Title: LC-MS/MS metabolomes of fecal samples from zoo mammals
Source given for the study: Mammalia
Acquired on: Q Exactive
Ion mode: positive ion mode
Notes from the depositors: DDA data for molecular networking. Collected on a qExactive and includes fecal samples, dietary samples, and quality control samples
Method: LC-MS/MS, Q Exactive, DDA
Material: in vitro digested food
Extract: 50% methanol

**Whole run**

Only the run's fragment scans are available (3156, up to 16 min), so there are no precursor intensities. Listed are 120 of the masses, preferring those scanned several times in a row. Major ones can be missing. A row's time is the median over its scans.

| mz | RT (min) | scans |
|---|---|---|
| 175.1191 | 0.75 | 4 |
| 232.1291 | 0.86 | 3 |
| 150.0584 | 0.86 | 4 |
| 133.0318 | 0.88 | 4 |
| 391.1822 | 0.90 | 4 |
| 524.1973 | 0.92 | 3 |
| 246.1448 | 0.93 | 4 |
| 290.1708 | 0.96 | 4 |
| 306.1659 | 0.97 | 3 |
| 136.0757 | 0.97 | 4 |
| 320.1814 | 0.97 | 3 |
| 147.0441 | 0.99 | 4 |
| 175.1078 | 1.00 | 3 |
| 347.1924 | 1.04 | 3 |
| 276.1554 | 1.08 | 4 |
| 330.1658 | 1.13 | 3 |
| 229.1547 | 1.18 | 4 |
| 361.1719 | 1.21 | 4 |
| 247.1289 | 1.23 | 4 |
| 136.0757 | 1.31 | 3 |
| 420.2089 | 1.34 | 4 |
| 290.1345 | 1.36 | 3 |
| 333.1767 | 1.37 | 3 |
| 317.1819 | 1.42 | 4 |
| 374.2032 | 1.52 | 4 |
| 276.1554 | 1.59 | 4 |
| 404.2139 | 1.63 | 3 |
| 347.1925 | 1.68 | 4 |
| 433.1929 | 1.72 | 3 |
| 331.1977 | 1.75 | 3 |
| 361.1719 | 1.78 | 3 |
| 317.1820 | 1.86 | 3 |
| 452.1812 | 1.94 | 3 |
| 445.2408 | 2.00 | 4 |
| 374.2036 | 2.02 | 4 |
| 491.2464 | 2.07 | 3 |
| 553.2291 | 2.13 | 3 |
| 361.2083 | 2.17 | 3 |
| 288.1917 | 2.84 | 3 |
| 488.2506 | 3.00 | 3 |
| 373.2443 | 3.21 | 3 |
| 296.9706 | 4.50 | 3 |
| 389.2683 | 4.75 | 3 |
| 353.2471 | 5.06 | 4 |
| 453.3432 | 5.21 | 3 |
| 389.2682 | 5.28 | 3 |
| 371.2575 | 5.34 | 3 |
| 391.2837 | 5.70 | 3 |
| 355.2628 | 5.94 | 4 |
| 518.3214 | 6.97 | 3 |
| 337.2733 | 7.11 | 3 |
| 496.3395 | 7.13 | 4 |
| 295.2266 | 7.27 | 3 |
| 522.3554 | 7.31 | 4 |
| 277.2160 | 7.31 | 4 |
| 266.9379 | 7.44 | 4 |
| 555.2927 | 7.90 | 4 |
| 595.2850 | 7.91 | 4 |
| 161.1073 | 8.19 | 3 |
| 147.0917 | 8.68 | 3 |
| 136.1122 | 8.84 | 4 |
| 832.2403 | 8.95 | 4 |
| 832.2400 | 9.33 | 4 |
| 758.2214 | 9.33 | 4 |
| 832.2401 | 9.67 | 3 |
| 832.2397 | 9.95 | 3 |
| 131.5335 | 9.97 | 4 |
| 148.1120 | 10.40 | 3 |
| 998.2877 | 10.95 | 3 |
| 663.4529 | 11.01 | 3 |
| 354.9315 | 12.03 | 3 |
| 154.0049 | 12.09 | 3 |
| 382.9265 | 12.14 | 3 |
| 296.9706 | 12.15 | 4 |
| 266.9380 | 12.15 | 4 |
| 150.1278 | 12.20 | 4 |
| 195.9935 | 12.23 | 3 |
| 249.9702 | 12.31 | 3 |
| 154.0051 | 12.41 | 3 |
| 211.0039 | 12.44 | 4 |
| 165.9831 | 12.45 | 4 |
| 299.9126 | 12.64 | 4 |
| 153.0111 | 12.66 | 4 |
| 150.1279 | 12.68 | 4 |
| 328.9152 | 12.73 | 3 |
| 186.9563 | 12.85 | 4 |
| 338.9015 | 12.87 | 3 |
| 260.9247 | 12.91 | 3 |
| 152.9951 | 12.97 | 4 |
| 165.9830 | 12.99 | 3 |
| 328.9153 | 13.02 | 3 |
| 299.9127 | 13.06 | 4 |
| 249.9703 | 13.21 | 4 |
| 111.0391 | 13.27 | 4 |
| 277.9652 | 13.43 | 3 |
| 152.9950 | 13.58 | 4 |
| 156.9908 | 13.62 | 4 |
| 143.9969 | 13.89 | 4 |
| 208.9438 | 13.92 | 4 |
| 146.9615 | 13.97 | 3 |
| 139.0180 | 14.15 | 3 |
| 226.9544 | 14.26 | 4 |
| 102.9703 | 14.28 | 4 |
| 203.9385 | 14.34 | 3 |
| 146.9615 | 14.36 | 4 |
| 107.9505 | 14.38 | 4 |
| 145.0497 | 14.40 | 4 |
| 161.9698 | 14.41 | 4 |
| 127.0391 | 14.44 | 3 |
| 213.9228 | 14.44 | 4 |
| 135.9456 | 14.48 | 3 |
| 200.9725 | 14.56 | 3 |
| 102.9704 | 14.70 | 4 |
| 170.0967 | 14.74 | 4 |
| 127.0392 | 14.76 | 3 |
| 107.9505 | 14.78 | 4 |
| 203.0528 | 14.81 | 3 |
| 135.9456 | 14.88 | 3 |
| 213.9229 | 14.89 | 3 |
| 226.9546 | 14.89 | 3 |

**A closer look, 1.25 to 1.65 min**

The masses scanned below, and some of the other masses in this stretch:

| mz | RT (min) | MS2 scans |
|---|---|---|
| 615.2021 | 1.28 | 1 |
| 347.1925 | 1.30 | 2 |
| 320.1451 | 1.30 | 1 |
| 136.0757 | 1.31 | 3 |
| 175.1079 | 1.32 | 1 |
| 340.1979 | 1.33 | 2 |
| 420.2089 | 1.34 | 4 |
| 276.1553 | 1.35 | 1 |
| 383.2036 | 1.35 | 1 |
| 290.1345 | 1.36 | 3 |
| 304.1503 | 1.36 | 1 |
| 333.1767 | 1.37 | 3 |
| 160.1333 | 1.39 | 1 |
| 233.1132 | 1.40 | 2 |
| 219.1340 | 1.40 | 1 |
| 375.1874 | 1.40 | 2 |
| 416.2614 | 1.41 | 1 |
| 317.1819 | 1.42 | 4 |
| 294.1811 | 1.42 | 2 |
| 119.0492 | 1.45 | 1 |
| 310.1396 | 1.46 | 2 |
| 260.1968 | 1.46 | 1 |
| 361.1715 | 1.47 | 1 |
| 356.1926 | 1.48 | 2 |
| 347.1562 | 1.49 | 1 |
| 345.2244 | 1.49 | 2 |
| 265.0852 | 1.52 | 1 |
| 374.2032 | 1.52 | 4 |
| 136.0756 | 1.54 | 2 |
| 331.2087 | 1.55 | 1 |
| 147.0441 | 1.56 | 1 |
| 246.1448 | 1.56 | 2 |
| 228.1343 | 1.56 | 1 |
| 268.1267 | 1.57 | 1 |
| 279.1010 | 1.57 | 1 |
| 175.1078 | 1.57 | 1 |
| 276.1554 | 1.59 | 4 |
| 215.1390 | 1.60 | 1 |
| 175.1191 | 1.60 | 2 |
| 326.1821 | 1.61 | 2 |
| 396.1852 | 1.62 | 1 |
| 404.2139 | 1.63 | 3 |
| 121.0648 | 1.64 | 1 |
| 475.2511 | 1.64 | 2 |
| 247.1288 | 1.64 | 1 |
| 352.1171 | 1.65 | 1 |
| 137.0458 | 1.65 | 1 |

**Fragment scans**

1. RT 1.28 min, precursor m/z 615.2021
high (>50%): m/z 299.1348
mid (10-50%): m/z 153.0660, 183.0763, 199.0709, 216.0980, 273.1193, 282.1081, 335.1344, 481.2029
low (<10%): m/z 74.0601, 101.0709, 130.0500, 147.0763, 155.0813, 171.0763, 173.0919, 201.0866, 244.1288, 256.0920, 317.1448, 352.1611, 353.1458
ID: C20H36N6O14P+; most likely C20H35N6O14P as [M+H]+. No structure assigned. Likely class: Carboxylic acids and derivatives.
Structure candidates for C20H35N6O14P [M+H]+, most likely first: 0.15 CC(NC(=O)C(N)CCC(=O)O)C(=O)NC(C(=O)NC(COP(=O)(O)O)C(=O)NC(CCC(N)=O)C(=O)O)C(C)O (in silico); 0.85 other

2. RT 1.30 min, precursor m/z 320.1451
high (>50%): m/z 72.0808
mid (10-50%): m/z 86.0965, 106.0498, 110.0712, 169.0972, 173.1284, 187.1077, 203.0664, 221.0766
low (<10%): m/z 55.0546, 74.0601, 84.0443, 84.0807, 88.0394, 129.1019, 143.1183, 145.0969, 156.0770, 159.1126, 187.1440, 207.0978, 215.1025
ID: Tentatively Val-Asp-Ser, CC(C)C(N)C(=O)NC(CC(=O)O)C(=O)NC(CO)C(=O)O or a related isomer (C12H21N3O7, [M+H]+).

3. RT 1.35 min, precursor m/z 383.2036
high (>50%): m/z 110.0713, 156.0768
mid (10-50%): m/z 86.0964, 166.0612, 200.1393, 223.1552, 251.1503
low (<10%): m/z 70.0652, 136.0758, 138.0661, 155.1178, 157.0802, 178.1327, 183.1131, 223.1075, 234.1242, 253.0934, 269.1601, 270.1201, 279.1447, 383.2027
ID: Fragment formulas: 200.1393 C9H18N3O2+, 156.0768 C6H10N3O2+, 110.0713 C5H8N3+, 86.0964 C5H12N+. Tentatively CC(C)CC(N)C(=O)NC(CC(N)=O)C(=O)NC(Cc1cnc[nH]1)C(=O)O or a related isomer (C16H26N6O5, [M+H]+). Likely class: Polypeptides.

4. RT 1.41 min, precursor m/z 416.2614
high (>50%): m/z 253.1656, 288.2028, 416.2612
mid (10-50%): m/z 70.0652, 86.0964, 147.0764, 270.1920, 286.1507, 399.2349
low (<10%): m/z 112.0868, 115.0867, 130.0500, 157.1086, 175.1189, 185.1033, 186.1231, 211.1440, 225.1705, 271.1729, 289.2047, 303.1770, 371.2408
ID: C17H34N7O5+; most likely C17H33N7O5 as [M+H]+. No structure assigned. Likely class: Polypeptides.

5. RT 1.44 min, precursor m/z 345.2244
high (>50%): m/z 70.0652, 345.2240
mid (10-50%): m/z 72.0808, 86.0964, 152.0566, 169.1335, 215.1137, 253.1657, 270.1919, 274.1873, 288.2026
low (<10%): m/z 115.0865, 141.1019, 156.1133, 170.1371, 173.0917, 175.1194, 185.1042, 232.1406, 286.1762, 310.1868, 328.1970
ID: C14H29N6O4+; most likely C14H28N6O4 as [M+H]+. No structure assigned. Likely class: Polypeptides.
Structure candidates for C14H28N6O4 [M+H]+, most likely first: 0.06 Leu-Arg-Gly, CC(C)CC(N)C(=O)NC(CCCN=C(N)N)C(=O)NCC(=O)O; 0.05 Ile-Arg-Gly, CCC(C)C(N)C(=O)NC(CCCN=C(N)N)C(=O)NCC(=O)O; 0.89 other

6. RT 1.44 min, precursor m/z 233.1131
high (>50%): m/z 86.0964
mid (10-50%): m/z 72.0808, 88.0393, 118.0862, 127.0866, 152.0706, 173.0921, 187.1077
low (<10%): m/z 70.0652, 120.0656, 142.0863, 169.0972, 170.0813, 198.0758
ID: Peaks explained: 187.1077 C8H15N2O3+, 118.0862 C5H12NO2+, 86.0964 C5H12N+, 72.0808 C4H10N+. C9H17N2O5+; most likely C9H16N2O5 as [M+H]+. No structure assigned. Likely class: Carboxylic acids and derivatives.
Structure candidates for C9H16N2O5 [M+H]+, most likely first: 0.18 Aspartyl-Valine, CC(C)C(NC(=O)C(N)CC(=O)O)C(=O)O; 0.82 other

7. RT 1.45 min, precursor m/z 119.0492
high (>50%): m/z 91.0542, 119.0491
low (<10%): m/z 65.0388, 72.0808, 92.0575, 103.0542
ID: Peaks explained: 91.0542 C7H7+, 65.0388 C5H5+. Ion formula C8H7O+; adduct and structure open. Possibly formed in the source.

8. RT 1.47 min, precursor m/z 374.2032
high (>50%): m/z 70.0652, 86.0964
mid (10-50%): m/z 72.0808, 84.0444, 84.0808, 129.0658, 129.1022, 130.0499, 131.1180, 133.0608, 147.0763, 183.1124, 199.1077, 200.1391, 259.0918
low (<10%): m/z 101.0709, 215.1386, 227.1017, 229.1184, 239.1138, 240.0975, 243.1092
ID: C15H28N5O6+; most likely C15H27N5O6 as [M+H]+. No structure assigned. Likely class: Polypeptides.

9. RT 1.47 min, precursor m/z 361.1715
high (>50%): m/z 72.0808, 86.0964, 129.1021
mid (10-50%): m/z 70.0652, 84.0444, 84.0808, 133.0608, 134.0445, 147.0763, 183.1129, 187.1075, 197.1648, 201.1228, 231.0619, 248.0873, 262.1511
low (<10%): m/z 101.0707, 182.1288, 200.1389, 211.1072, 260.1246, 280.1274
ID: C14H25N4O7+; most likely C14H24N4O7 as [M+H]+. No structure assigned.

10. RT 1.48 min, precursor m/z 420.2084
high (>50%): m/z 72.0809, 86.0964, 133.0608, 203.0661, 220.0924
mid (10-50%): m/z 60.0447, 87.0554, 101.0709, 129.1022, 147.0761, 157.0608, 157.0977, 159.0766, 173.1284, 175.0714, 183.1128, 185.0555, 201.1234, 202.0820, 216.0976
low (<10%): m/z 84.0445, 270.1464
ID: Assigned ions: 203.0661 C7H11N2O5+, 133.0608 C4H9N2O3+, 86.0964 C5H12N+, 72.0809 C4H10N+. C16H30N5O8+; most likely C16H29N5O8 as [M+H]+. No structure assigned. Likely class: Polypeptides.
Structure candidates for C16H29N5O8 [M+H]+, most likely first: 0.15 CC(C)CC(N)C(=O)NC(CO)C(=O)NC(CO)C(=O)NC(CC(N)=O)C(=O)O (in silico); 0.03 CCC(C)C(N)C(=O)NC(CO)C(=O)NC(CO)C(=O)NC(CC(N)=O)C(=O)O (in silico); 0.82 other

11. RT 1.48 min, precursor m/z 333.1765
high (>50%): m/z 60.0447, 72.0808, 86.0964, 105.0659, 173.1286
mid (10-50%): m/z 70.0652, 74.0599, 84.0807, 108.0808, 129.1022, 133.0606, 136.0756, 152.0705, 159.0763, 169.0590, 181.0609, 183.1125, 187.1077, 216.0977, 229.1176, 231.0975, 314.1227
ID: Fragments: 105.0659 C3H9N2O2+, 86.0964 C5H12N+, 72.0808 C4H10N+. C13H25N4O6+; most likely C13H24N4O6 as [M+H]+. No structure assigned.

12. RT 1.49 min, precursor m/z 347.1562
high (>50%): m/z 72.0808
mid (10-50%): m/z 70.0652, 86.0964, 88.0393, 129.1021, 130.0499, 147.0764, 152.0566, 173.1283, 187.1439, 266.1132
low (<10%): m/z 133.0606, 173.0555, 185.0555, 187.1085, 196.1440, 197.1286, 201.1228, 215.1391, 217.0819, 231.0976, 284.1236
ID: Assigned product ions: 187.1439 C9H19N2O2+, 147.0764 C5H11N2O3+, 129.1021 C6H13N2O+, 88.0393 C3H6NO2+, 86.0964 C5H12N+, 72.0808 C4H10N+. Tentatively Asp-Asn-Val, CC(C)C(NC(=O)C(CC(N)=O)NC(=O)C(N)CC(=O)O)C(=O)O or a related isomer (C13H22N4O7, [M+H]+).

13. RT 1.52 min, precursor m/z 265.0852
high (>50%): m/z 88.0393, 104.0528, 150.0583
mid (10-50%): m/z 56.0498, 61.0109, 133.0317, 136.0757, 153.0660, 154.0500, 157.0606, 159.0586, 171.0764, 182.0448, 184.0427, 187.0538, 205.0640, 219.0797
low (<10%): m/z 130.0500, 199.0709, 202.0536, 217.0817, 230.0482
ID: Peaks explained: 171.0764 C7H11N2O3+, 159.0586 C6H11N2OS+, 150.0583 C5H12NO2S+, 133.0317 C5H9O2S+, 104.0528 C4H10NS+, 88.0393 C3H6NO2+. C9H17N2O5S+; most likely C9H16N2O5S as [M+H]+. No structure assigned. Likely class: Carboxylic acids and derivatives.
Structure candidates for C9H16N2O5S [M+H]+, most likely first: 0.47 Asp-Met, CSCCC(NC(=O)C(N)CC(=O)O)C(=O)O; 0.53 other

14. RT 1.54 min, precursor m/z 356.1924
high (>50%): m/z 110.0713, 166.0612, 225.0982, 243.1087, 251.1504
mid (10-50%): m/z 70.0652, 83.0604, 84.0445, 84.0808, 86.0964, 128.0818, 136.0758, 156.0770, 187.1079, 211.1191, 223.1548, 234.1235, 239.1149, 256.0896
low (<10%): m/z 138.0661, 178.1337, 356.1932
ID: Elutes with scan 8, and together they fit one molecule, C15H27N5O6, as [M+H]+ there and [M+H-H2O]+ here. So this ion is probably C15H26N5O5+.

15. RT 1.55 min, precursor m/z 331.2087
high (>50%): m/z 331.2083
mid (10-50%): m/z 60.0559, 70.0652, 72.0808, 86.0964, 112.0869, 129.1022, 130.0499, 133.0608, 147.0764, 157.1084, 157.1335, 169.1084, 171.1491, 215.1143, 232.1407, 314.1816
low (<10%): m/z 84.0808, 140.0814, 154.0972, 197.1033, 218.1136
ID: C13H27N6O4+; most likely C13H26N6O4 as [M+H]+. No structure assigned.
Structure candidates for C13H26N6O4 [M+H]+, most likely first: 0.45 Arg-Gly-Val, CC(C)C(NC(=O)CNC(=O)C(N)CCCN=C(N)N)C(=O)O; 0.55 other

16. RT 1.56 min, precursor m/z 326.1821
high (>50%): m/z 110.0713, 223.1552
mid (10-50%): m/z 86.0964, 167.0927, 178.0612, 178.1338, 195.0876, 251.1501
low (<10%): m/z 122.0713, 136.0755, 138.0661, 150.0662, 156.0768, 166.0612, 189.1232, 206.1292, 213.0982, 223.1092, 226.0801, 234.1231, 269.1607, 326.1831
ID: Level 3: related to the [M+H]+ ion of Histidinyl-Isoleucine, CCC(C)C(NC(=O)C(N)Cc1cnc[nH]1)C(=O)O, with +C2H3NO (+57.0215 Da). That gives C14H23N5O4 ([M+H]+). The formula is firmer than the structure.

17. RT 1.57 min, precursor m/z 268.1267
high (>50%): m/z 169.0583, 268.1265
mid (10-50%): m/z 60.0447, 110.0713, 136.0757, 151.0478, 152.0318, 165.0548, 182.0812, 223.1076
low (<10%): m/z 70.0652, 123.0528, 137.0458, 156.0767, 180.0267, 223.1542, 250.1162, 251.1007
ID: Fragments: 182.0812 C9H12NO3+, 169.0583 C5H10N2NaO3+, 152.0318 C5H7NNaO3+, 151.0478 C5H8N2NaO2+. C10H19N3NaO4+; most likely C10H19N3O4 as [M+Na]+. No structure assigned. Likely class: Carboxylic acids and derivatives.
Structure candidates for C10H19N3O4 [M+Na]+, most likely first: 0.15 H-Val-Gln-OH, CC(C)C(N)C(=O)NC(CCC(N)=O)C(=O)O; 0.06 Glutaminyl-Valine, CC(C)C(NC(=O)C(N)CCC(N)=O)C(=O)O; 0.79 other

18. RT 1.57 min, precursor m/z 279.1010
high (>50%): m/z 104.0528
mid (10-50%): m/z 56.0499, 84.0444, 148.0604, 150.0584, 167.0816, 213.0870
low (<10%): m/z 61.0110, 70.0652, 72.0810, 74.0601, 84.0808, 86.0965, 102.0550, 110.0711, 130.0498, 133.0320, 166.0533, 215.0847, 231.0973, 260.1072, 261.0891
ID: Ion formula C10H19N2O5S+; adduct and structure open. Likely class: Carboxylic acids and derivatives.

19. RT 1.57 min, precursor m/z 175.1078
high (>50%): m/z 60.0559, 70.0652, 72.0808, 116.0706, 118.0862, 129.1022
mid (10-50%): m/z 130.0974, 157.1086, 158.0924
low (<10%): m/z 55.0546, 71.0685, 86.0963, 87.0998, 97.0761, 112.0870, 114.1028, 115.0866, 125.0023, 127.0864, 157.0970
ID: Tentative: Gly-Val (C7H14N2O3, [M+H]+), CC(C)C(NC(=O)CN)C(=O)O, or a close isomer. Could also be Asparagine propyl ester (CCCOC(=O)C(N)CC(N)=O). Class: Organic acids and derivatives / Carboxylic acids and derivatives.

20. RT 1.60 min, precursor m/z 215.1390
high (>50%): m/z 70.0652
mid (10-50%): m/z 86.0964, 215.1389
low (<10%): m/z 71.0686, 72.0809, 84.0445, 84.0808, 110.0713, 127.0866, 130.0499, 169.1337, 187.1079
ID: Characteristic ions: 70.0652 pyrrolinium (proline/pyrrolidine immonium). Formula C10H18N2O3, ion [M+H]+. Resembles H-Pro-Val-OH (CC(C)C(NC(=O)C1CCCN1)C(=O)O) but not peak for peak; possibly an isomer. Compound class: Organic acids and derivatives / Carboxylic acids and derivatives.

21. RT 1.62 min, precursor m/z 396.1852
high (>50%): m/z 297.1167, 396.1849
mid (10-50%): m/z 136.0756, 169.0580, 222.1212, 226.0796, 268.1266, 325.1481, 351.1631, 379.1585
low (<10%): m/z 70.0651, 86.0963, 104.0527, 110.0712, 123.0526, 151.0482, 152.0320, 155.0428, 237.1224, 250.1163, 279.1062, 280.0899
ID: C15H27N5NaO6+; most likely C15H27N5O6 as [M+Na]+. No structure assigned.

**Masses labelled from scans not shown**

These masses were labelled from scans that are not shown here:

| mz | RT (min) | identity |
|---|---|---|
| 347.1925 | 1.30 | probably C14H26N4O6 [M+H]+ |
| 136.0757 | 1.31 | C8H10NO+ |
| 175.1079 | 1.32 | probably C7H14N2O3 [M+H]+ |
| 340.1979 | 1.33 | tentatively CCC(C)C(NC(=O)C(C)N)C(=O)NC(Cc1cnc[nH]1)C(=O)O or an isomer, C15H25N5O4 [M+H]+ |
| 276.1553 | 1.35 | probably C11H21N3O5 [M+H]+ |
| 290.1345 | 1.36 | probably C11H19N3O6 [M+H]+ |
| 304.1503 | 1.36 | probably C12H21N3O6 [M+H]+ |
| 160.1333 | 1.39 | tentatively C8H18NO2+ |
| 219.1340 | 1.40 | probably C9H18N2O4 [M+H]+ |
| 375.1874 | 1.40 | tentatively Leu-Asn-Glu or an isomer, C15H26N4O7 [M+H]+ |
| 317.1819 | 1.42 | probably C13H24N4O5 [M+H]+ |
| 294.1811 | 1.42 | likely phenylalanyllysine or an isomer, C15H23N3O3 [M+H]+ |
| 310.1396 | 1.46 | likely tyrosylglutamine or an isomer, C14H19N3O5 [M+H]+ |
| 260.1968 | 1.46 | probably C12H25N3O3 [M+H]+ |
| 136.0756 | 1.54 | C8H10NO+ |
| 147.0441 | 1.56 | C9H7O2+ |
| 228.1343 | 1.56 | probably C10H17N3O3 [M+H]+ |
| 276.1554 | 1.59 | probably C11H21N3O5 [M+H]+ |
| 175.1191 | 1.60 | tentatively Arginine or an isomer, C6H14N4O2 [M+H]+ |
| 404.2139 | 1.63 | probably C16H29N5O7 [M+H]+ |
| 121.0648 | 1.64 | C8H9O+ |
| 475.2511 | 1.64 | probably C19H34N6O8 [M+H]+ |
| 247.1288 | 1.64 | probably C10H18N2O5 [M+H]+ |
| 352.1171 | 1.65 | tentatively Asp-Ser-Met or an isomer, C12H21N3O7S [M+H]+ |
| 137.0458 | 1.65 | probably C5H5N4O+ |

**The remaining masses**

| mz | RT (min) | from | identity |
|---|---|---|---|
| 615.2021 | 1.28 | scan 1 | probably C20H35N6O14P [M+H]+ |
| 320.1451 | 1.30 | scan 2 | tentatively Val-Asp-Ser or an isomer, C12H21N3O7 [M+H]+ |
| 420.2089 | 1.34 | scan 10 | probably C16H29N5O8 [M+H]+ |
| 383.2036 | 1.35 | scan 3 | tentatively CC(C)CC(N)C(=O)NC(CC(N)=O)C(=O)NC(Cc1cnc[nH]1)C(=O)O or an isomer, C16H26N6O5 [M+H]+ |
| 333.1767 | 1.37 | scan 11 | probably C13H24N4O6 [M+H]+ |
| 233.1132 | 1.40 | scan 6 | probably C9H16N2O5 [M+H]+ |
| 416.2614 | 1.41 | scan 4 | probably C17H33N7O5 [M+H]+ |
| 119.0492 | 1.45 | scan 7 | C8H7O+ |
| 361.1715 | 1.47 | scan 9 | probably C14H24N4O7 [M+H]+ |
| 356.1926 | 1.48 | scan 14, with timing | probably [M+H-H2O]+ of the molecule that gives 374.2032 (C15H27N5O6) |
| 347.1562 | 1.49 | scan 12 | tentatively Asp-Asn-Val or an isomer, C13H22N4O7 [M+H]+ |
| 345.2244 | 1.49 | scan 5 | probably C14H28N6O4 [M+H]+ |
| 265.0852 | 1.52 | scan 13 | probably C9H16N2O5S [M+H]+ |
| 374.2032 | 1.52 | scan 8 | probably C15H27N5O6 [M+H]+ |
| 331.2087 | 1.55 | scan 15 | probably C13H26N6O4 [M+H]+ |
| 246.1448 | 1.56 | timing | probably [M+H]+ of the molecule that gives 268.1267 (C10H19N3O4) |
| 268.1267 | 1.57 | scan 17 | probably C10H19N3O4 [M+Na]+ |
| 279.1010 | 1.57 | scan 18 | C10H19N2O5S+ |
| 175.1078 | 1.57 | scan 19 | tentatively Gly-Val or an isomer, C7H14N2O3 [M+H]+ |
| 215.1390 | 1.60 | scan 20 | tentatively H-Pro-Val-OH or an isomer, C10H18N2O3 [M+H]+ |
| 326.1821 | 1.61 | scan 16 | probably C14H23N5O4 [M+H]+ |
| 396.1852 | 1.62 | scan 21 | probably C15H27N5O6 [M+Na]+ |

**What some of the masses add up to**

- At 1.52 min, 2 masses probably come from one molecule, C15H27N5O6: 374.2032 [M+H]+ and 356.1926 [M+H-H2O]+.
- At 1.57 min, 2 masses probably come from one molecule, C10H19N3O4: 268.1267 [M+Na]+ and 246.1448 [M+H]+.